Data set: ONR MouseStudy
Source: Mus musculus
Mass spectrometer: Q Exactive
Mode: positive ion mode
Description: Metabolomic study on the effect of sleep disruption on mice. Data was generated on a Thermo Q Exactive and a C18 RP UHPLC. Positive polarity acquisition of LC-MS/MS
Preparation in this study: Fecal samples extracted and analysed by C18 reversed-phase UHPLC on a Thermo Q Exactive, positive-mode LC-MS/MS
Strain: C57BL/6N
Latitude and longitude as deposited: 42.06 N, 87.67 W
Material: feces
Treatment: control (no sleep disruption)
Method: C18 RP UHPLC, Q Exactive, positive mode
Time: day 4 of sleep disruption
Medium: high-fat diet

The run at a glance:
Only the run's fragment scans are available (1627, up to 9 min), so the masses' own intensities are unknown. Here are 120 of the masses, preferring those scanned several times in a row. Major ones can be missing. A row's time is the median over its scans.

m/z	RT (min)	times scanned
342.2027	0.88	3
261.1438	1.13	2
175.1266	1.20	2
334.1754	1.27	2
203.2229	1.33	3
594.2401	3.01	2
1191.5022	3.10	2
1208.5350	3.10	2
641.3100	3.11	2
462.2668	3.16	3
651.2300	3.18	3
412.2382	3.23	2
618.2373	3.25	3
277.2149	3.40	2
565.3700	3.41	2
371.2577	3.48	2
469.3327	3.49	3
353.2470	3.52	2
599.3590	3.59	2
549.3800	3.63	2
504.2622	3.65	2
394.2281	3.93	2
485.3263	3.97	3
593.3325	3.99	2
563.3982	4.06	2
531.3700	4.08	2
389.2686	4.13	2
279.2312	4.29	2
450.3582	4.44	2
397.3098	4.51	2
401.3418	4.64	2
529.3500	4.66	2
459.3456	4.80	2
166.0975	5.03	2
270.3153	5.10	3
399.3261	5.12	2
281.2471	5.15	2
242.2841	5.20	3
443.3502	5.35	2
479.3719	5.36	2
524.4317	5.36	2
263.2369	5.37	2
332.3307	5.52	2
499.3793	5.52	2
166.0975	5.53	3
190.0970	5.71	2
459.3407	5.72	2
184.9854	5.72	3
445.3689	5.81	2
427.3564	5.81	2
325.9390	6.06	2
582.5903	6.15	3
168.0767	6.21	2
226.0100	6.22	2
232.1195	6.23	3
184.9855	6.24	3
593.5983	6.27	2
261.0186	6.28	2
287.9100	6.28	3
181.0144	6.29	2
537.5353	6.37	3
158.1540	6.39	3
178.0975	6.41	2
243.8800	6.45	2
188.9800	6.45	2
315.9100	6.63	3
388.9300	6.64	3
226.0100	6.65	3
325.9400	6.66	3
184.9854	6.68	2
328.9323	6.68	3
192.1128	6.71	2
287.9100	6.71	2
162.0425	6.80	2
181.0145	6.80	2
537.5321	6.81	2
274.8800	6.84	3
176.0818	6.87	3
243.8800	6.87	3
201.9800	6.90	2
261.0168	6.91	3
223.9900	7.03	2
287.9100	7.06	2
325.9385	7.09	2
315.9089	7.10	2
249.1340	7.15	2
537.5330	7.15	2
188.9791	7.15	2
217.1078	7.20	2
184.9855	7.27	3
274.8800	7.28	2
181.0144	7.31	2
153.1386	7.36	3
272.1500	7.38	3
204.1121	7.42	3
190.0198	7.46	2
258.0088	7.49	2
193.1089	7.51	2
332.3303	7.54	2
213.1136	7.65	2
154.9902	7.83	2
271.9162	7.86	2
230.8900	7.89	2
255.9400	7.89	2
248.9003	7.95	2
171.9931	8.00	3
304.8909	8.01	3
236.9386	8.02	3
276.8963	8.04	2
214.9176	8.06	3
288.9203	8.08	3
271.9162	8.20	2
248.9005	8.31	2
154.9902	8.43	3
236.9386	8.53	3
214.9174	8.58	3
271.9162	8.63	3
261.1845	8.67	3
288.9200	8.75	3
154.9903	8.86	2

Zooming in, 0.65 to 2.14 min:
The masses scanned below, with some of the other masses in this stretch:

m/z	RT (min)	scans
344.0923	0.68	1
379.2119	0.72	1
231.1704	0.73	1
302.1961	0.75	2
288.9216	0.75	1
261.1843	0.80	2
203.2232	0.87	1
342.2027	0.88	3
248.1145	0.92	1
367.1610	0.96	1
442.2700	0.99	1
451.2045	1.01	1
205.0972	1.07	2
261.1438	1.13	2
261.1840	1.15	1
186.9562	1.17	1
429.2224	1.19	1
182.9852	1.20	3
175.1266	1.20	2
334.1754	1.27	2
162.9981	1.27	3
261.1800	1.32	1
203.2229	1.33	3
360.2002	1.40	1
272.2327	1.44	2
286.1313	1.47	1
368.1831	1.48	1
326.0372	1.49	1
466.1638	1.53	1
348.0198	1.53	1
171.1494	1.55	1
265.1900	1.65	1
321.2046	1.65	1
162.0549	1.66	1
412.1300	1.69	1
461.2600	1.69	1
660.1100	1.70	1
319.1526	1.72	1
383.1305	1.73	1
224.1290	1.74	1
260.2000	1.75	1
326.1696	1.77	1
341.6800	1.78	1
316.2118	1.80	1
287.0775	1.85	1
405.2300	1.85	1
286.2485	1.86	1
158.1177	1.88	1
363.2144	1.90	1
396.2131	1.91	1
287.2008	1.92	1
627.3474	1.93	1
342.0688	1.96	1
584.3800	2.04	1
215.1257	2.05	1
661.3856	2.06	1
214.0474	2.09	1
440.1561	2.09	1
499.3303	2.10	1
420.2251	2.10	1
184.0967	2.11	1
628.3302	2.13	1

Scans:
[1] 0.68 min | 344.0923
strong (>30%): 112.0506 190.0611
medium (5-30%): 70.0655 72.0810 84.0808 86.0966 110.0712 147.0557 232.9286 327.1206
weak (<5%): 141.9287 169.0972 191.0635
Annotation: Tentative formulas, best first: C15H20Cl2N3O2+, score 0.17. Low-mass fragments fit 86.0966 C5H12N+, 84.0808 C5H10N+, 72.0810 C4H10N+, 70.0655 C4H8N+.

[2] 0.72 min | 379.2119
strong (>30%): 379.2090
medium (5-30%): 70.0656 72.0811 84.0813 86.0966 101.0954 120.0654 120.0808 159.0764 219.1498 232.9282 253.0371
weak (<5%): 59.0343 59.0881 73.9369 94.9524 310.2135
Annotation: Low-mass fragments fit 159.0764 C6H11N2O3+, 120.0808 C8H10N+, 120.0654 C4H10NO3+, 86.0966 C5H12N+, 84.0813 C5H10N+, 72.0811 C4H10N+, 70.0656 C4H8N+. Possible markers: 120.0808 (phenylalanine immonium), 86.0966 (leucine or isoleucine immonium), 84.0813 (lysine or pipecolate immonium).

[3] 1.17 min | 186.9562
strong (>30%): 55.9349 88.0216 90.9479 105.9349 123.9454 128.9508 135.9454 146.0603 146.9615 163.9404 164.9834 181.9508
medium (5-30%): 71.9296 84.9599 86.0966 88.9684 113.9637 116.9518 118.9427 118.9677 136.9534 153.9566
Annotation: Reads as inorganic or metal-containing ion.

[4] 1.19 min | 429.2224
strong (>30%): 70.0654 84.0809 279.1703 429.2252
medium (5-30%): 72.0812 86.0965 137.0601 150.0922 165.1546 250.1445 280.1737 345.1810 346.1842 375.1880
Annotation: Tentative formulas, best first: C20H33N2O8+, score 0.21. Low-mass fragments fit 150.0922 C9H12NO+, 86.0965 C5H12N+, 84.0809 C5H10N+, 72.0812 C4H10N+, 70.0654 C4H8N+. Possible markers: 86.0965 (leucine or isoleucine immonium), 84.0809 (lysine or pipecolate immonium), 70.0654 (proline immonium).

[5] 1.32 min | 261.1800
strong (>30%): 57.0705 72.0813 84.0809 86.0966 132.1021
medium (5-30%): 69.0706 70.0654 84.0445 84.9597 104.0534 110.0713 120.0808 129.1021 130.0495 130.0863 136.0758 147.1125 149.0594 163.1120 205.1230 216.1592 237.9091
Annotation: Tentative formulas, best first: C12H25N2O4+, score 0.27. Low-mass fragments fit 147.1125 C6H15N2O2+, 130.0495 C5H8NO3+, 86.0966 C5H12N+, 84.0809 C5H10N+, 84.0445 C4H6NO+, 72.0813 C4H10N+, 70.0654 C4H8N+, 69.0706 C5H9+, 57.0705 C4H9+. Possible markers: 86.0966 (leucine or isoleucine immonium), 84.0809 (lysine or pipecolate immonium), 84.0445 (glutamate or glutamine fragment).

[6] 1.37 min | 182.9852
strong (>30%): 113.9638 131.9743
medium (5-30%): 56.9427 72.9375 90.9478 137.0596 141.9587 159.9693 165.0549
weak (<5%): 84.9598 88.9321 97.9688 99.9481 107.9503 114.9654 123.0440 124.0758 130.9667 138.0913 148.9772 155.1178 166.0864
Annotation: Reads as inorganic or metal-containing ion.

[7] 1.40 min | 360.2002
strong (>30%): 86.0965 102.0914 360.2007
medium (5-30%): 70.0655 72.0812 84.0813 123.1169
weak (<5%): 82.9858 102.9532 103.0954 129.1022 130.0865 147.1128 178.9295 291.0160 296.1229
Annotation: C17H30NO7+; most likely C17H29NO7 as [M+H]+. No structure assigned.
Annotated peaks:
  70.0655: C4H8N+
  72.0812: C4H10N+
  84.0813: C5H10N+
  86.0965: C5H12N+
  102.0914: C5H12NO+
  123.1169: C9H15+
  130.0865: C6H12NO2+
  360.2007: precursor
Candidates for C17H29NO7 [M+H]+, with the chance of each:
  CC1(C)CC(OC(=O)CC(CC(=O)O)C(=O)O)CC(C)(C)N1CCO (in silico), p=0.13
  other, p=0.87

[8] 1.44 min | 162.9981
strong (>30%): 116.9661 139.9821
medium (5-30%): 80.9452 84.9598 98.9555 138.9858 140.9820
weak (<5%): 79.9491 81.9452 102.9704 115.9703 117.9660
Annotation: Reads as inorganic or metal-containing ion.

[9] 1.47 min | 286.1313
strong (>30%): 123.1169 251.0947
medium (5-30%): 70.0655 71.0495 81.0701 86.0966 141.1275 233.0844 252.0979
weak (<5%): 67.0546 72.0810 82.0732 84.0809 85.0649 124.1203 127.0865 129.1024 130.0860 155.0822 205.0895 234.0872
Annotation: Ion formula probably C10H24NO6S+.
Annotated peaks:
  71.0495: C4H7O+
  81.0701: C6H9+
  123.1169: C9H15+
  141.1275: C9H17O+
  233.0844: C10H17O4S+ (2 H2O + NH3 lost)
  251.0947: C10H19O5S+ (H2O + NH3 lost)

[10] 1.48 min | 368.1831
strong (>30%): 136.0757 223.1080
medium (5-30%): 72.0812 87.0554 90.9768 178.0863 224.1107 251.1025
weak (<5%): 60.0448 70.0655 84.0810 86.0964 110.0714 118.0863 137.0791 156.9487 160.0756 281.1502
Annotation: Likely Ser-Tyr-Val, CC(C)C(NC(=O)C(Cc1ccc(O)cc1)NC(=O)C(N)CO)C(=O)O or a close isomer (C17H25N3O6, [M+H]+). Class: Carboxylic acids and derivatives.
Annotated peaks:
  60.0448: C2H6NO+
  72.0812: C4H10N+
  87.0554: C3H7N2O+
  110.0714: C5H8N3+
  136.0757: C8H10NO+
  178.0863: C10H12NO2+
  223.1080: C11H15N2O3+
  251.1025: C12H15N2O4+

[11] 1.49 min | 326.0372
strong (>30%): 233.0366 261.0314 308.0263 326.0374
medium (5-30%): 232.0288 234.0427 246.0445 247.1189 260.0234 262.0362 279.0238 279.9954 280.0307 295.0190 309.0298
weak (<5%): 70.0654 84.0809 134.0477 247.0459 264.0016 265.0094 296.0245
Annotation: [M+H]+ of C11H11N5O3S2, probably Urothion, CSc1c(C(O)CO)sc2nc3nc(N)[nH]c(=O)c3nc12. Class: Pteridines and derivatives.
Annotated peaks:
  70.0654: C4H8N+
  232.0288: C9H6N5OS+ (C2H6O2S lost)
  246.0445: C10H8N5OS+ (CH4O2S lost)
  260.0234: C10H6N5O2S+
  261.0314: C10H7N5O2S+•
  279.0238: C10H9N5OS2+•
  279.9954: C9H6N5O2S2+ (C2H6O lost)
  280.0307: C10H10N5OS2+ (CH2O2 lost)
  295.0190: C10H9N5O2S2+•
  308.0263: C11H10N5O2S2+ (H2O lost)
  326.0374: precursor
Candidates for C11H11N5O3S2 [M+H]+, with the chance of each:
  Urothion, CSc1c(C(O)CO)sc2nc3nc(N)[nH]c(=O)c3nc12, p=0.77
  other, p=0.23

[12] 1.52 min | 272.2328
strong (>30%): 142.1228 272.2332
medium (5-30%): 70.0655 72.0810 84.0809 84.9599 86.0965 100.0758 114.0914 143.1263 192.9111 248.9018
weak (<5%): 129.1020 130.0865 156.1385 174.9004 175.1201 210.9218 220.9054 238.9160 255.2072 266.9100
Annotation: Ion formula probably C14H30N3O2+.
Annotated peaks:
  70.0655: C4H8N+
  72.0810: C4H10N+
  84.0809: C5H10N+
  86.0965: C5H12N+
  100.0758: C5H10NO+
  114.0914: C6H12NO+
  142.1228: C8H16NO+
  272.2332: precursor

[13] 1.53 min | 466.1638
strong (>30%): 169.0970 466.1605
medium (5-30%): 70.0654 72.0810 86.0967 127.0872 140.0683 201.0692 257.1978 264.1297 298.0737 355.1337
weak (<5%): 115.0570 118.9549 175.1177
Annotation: Low-mass fragments fit 127.0872 C6H11N2O+, 86.0967 C5H12N+, 72.0810 C4H10N+, 70.0654 C4H8N+. Possible markers: 86.0967 (leucine or isoleucine immonium), 70.0654 (proline immonium).

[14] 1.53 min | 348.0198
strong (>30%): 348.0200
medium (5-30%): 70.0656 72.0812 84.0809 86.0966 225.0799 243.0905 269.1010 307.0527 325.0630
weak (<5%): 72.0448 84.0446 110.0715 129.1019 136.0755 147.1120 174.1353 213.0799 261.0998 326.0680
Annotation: Elutes with scan 11, and together they fit one molecule, C11H11N5O3S2, as [M+H]+ there and [M+Na]+ here. The ion is then C11H11N5NaO3S2+.

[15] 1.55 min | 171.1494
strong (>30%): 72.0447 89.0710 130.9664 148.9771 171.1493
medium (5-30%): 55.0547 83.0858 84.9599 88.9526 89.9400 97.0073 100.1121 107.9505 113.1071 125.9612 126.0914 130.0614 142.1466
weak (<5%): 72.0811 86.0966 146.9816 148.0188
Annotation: C9H19N2O+; most likely C9H18N2O as [M+H]+. No structure assigned.

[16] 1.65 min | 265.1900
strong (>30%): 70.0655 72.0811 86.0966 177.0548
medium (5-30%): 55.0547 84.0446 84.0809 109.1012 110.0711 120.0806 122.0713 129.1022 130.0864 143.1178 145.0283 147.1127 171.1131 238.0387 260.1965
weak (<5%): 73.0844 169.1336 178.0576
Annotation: Low-mass fragments fit 147.1127 C6H15N2O2+, 120.0806 C8H10N+, 109.1012 C8H13+, 86.0966 C5H12N+, 84.0809 C5H10N+, 84.0446 C4H6NO+, 72.0811 C4H10N+, 70.0655 C4H8N+, 55.0547 C4H7+. Possible markers: 86.0966 (leucine or isoleucine immonium), 84.0809 (lysine or pipecolate immonium), 70.0655 (proline immonium).

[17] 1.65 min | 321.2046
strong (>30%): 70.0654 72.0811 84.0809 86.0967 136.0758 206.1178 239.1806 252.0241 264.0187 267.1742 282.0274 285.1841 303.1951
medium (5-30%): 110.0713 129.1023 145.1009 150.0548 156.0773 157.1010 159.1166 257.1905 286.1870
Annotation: Mass differences fit H2O to 303.1951, 2 H2O to 285.1841, 3 H2O to 267.1742. Low-mass fragments fit 159.1166 C12H15+, 157.1010 C12H13+, 145.1009 C11H13+, 86.0967 C5H12N+, 84.0809 C5H10N+, 72.0811 C4H10N+, 70.0654 C4H8N+. Possible markers: 86.0967 (leucine or isoleucine immonium), 84.0809 (lysine or pipecolate immonium), 70.0654 (proline immonium).

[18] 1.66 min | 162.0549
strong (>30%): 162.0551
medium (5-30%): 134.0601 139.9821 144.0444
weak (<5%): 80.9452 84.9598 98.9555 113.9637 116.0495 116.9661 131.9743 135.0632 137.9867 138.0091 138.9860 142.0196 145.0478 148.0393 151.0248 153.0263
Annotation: C9H8NO2+; most likely C9H7NO2 as [M+H]+. No structure assigned.
Annotated peaks:
  116.0495: C8H6N+ (CH2O2 lost)
  134.0601: C8H8NO+ (CO lost)
  144.0444: C9H6NO+ (H2O lost)
  148.0393: C8H6NO2+ (CH2 lost)
  162.0551: precursor
Candidates for C9H7NO2 [M+H]+, with the chance of each:
  2,4-Quinolinediol, Oc1cc(O)c2ccccc2n1, p=0.13
  2,3-dihydroisoquinoline-1,4-dione, O=C1CNC(=O)c2ccccc21, p=0.04
  quinoline-2,6-diol, Oc1ccc2nc(O)ccc2c1, p=0.03
  1,2-dihydroisoquinoline-3,4-dione, O=C1NCc2ccccc2C1=O, p=0.03
  other, p=0.77

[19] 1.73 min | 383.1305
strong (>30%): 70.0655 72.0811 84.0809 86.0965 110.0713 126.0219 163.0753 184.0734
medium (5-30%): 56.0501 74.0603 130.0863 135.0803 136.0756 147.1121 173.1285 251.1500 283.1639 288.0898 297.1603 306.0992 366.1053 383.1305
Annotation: Tentative formulas, best first: C17H24ClN4O2S+, score 0.16. Low-mass fragments fit 147.1121 C6H15N2O2+, 86.0965 C5H12N+, 84.0809 C5H10N+, 74.0603 C3H8NO+, 72.0811 C4H10N+, 70.0655 C4H8N+, 56.0501 C3H6N+. Possible markers: 84.0809 (lysine or pipecolate immonium), 70.0655 (proline immonium).

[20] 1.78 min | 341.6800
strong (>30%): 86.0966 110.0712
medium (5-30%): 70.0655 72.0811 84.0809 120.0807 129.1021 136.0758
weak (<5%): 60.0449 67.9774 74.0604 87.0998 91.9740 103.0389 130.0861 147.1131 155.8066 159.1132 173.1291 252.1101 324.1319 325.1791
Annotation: Low-mass fragments fit 120.0807 C8H10N+, 86.0966 C5H12N+, 84.0809 C5H10N+, 72.0811 C4H10N+, 70.0655 C4H8N+. Possible markers: 86.0966 (leucine or isoleucine immonium), 70.0655 (proline immonium).

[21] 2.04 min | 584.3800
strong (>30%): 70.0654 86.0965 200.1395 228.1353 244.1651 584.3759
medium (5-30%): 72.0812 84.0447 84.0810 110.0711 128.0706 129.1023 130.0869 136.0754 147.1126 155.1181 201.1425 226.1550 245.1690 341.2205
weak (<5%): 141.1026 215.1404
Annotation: Low-mass fragments fit 147.1126 C6H15N2O2+, 130.0869 C6H12NO2+, 86.0965 C5H12N+, 84.0810 C5H10N+, 84.0447 C4H6NO+, 72.0812 C4H10N+, 70.0654 C4H8N+. Possible markers: 86.0965 (leucine or isoleucine immonium), 84.0810 (lysine or pipecolate immonium), 70.0654 (proline immonium).

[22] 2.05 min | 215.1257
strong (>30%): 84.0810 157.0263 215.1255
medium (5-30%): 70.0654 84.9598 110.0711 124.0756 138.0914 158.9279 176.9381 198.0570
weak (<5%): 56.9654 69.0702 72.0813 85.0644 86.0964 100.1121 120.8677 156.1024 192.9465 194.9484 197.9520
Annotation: Low-mass fragments fit 156.1024 C8H14NO2+, 86.0964 C5H12N+, 84.0810 C5H10N+, 72.0813 C4H10N+, 70.0654 C4H8N+. Possible markers: 84.0810 (lysine or pipecolate immonium).

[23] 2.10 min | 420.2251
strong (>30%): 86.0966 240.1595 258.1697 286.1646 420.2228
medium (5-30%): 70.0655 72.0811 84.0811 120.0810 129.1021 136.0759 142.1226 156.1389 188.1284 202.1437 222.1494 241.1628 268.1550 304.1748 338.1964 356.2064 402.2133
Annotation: Tentative formulas, best first: C19H34NO9+, score 0.63. The first would be C19H33NO9 as [M+H]+. If C19H34NO9+: assigned product ions: 402.2133 C19H32NO8+, 356.2064 C18H30NO6+, 338.1964 C18H28NO5+, 304.1748 C14H26NO6+, 286.1646 C14H24NO5+, 268.1550 C14H22NO4+, 258.1697 C13H24NO4+, 240.1595 C13H22NO3+, 222.1494 C13H20NO2+, 202.1437 C10H20NO3+, 188.1284 C9H18NO3+, 156.1389 C9H18NO+, 142.1226 C8H16NO+, 136.0759 C8H10NO+, 120.0810 C8H10N+, 86.0966 C5H12N+, 84.0811 C5H10N+, 72.0811 C4H10N+, 70.0655 C4H8N+. Mass differences fit H2O to 402.2133.

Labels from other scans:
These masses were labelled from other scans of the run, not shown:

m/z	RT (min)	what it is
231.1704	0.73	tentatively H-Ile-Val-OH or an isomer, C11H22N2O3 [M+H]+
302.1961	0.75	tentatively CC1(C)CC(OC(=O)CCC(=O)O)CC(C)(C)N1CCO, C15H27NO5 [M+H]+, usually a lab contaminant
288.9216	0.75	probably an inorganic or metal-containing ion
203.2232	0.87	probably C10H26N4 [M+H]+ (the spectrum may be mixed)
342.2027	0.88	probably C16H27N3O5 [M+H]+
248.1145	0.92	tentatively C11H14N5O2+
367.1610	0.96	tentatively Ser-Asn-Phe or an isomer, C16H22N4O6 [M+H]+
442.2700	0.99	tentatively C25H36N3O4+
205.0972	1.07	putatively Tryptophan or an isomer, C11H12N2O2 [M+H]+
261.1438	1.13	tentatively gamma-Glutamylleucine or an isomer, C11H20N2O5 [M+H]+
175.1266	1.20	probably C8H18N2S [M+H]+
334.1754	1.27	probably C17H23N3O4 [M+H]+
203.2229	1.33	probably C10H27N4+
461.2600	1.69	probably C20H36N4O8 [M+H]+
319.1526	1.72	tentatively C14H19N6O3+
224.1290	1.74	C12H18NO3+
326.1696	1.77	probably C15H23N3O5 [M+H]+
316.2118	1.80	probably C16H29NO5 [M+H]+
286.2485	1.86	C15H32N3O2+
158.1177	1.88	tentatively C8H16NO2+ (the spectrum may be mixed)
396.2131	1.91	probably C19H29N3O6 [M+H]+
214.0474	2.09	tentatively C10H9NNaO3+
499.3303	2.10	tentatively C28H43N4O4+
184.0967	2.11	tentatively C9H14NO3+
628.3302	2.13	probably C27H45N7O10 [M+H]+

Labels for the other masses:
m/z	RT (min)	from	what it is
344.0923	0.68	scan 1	not assigned
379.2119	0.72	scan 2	not assigned
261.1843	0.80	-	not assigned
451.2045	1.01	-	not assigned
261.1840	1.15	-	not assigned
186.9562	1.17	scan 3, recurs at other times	probably an inorganic or metal-containing ion (perhaps background, or a peak's tail)
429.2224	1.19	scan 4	not assigned
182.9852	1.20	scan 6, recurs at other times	probably an inorganic or metal-containing ion (perhaps background, or a peak's tail)
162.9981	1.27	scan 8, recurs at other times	probably an inorganic or metal-containing ion (perhaps background, or a peak's tail)
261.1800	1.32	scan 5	not assigned
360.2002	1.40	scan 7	probably C17H29NO7 [M+H]+
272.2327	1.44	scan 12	tentatively C14H30N3O2+
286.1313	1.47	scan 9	tentatively C10H24NO6S+
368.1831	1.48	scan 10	likely Ser-Tyr-Val or an isomer, C17H25N3O6 [M+H]+
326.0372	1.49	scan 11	likely Urothion, C11H11N5O3S2 [M+H]+
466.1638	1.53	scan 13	not assigned
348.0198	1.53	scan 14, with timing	probably [M+Na]+ of the molecule that gives 326.0372 (likely Urothion)
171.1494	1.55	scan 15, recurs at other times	probably C9H18N2O [M+H]+ (perhaps background, or a peak's tail)
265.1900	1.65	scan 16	not assigned
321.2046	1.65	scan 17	not assigned
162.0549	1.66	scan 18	probably C9H7NO2 [M+H]+
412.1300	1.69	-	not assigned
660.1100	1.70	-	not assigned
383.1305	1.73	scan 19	not assigned
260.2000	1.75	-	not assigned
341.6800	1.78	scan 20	not assigned
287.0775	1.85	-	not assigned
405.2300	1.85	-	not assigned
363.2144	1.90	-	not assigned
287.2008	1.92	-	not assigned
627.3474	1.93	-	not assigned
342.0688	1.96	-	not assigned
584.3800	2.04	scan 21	not assigned
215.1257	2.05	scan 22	not assigned
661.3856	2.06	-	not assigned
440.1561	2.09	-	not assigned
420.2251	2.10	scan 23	not assigned

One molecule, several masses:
- At 1.49 min, 2 masses probably come from one molecule, likely Urothion (C11H11N5O3S2): 326.0372 [M+H]+ and 348.0198 [M+Na]+.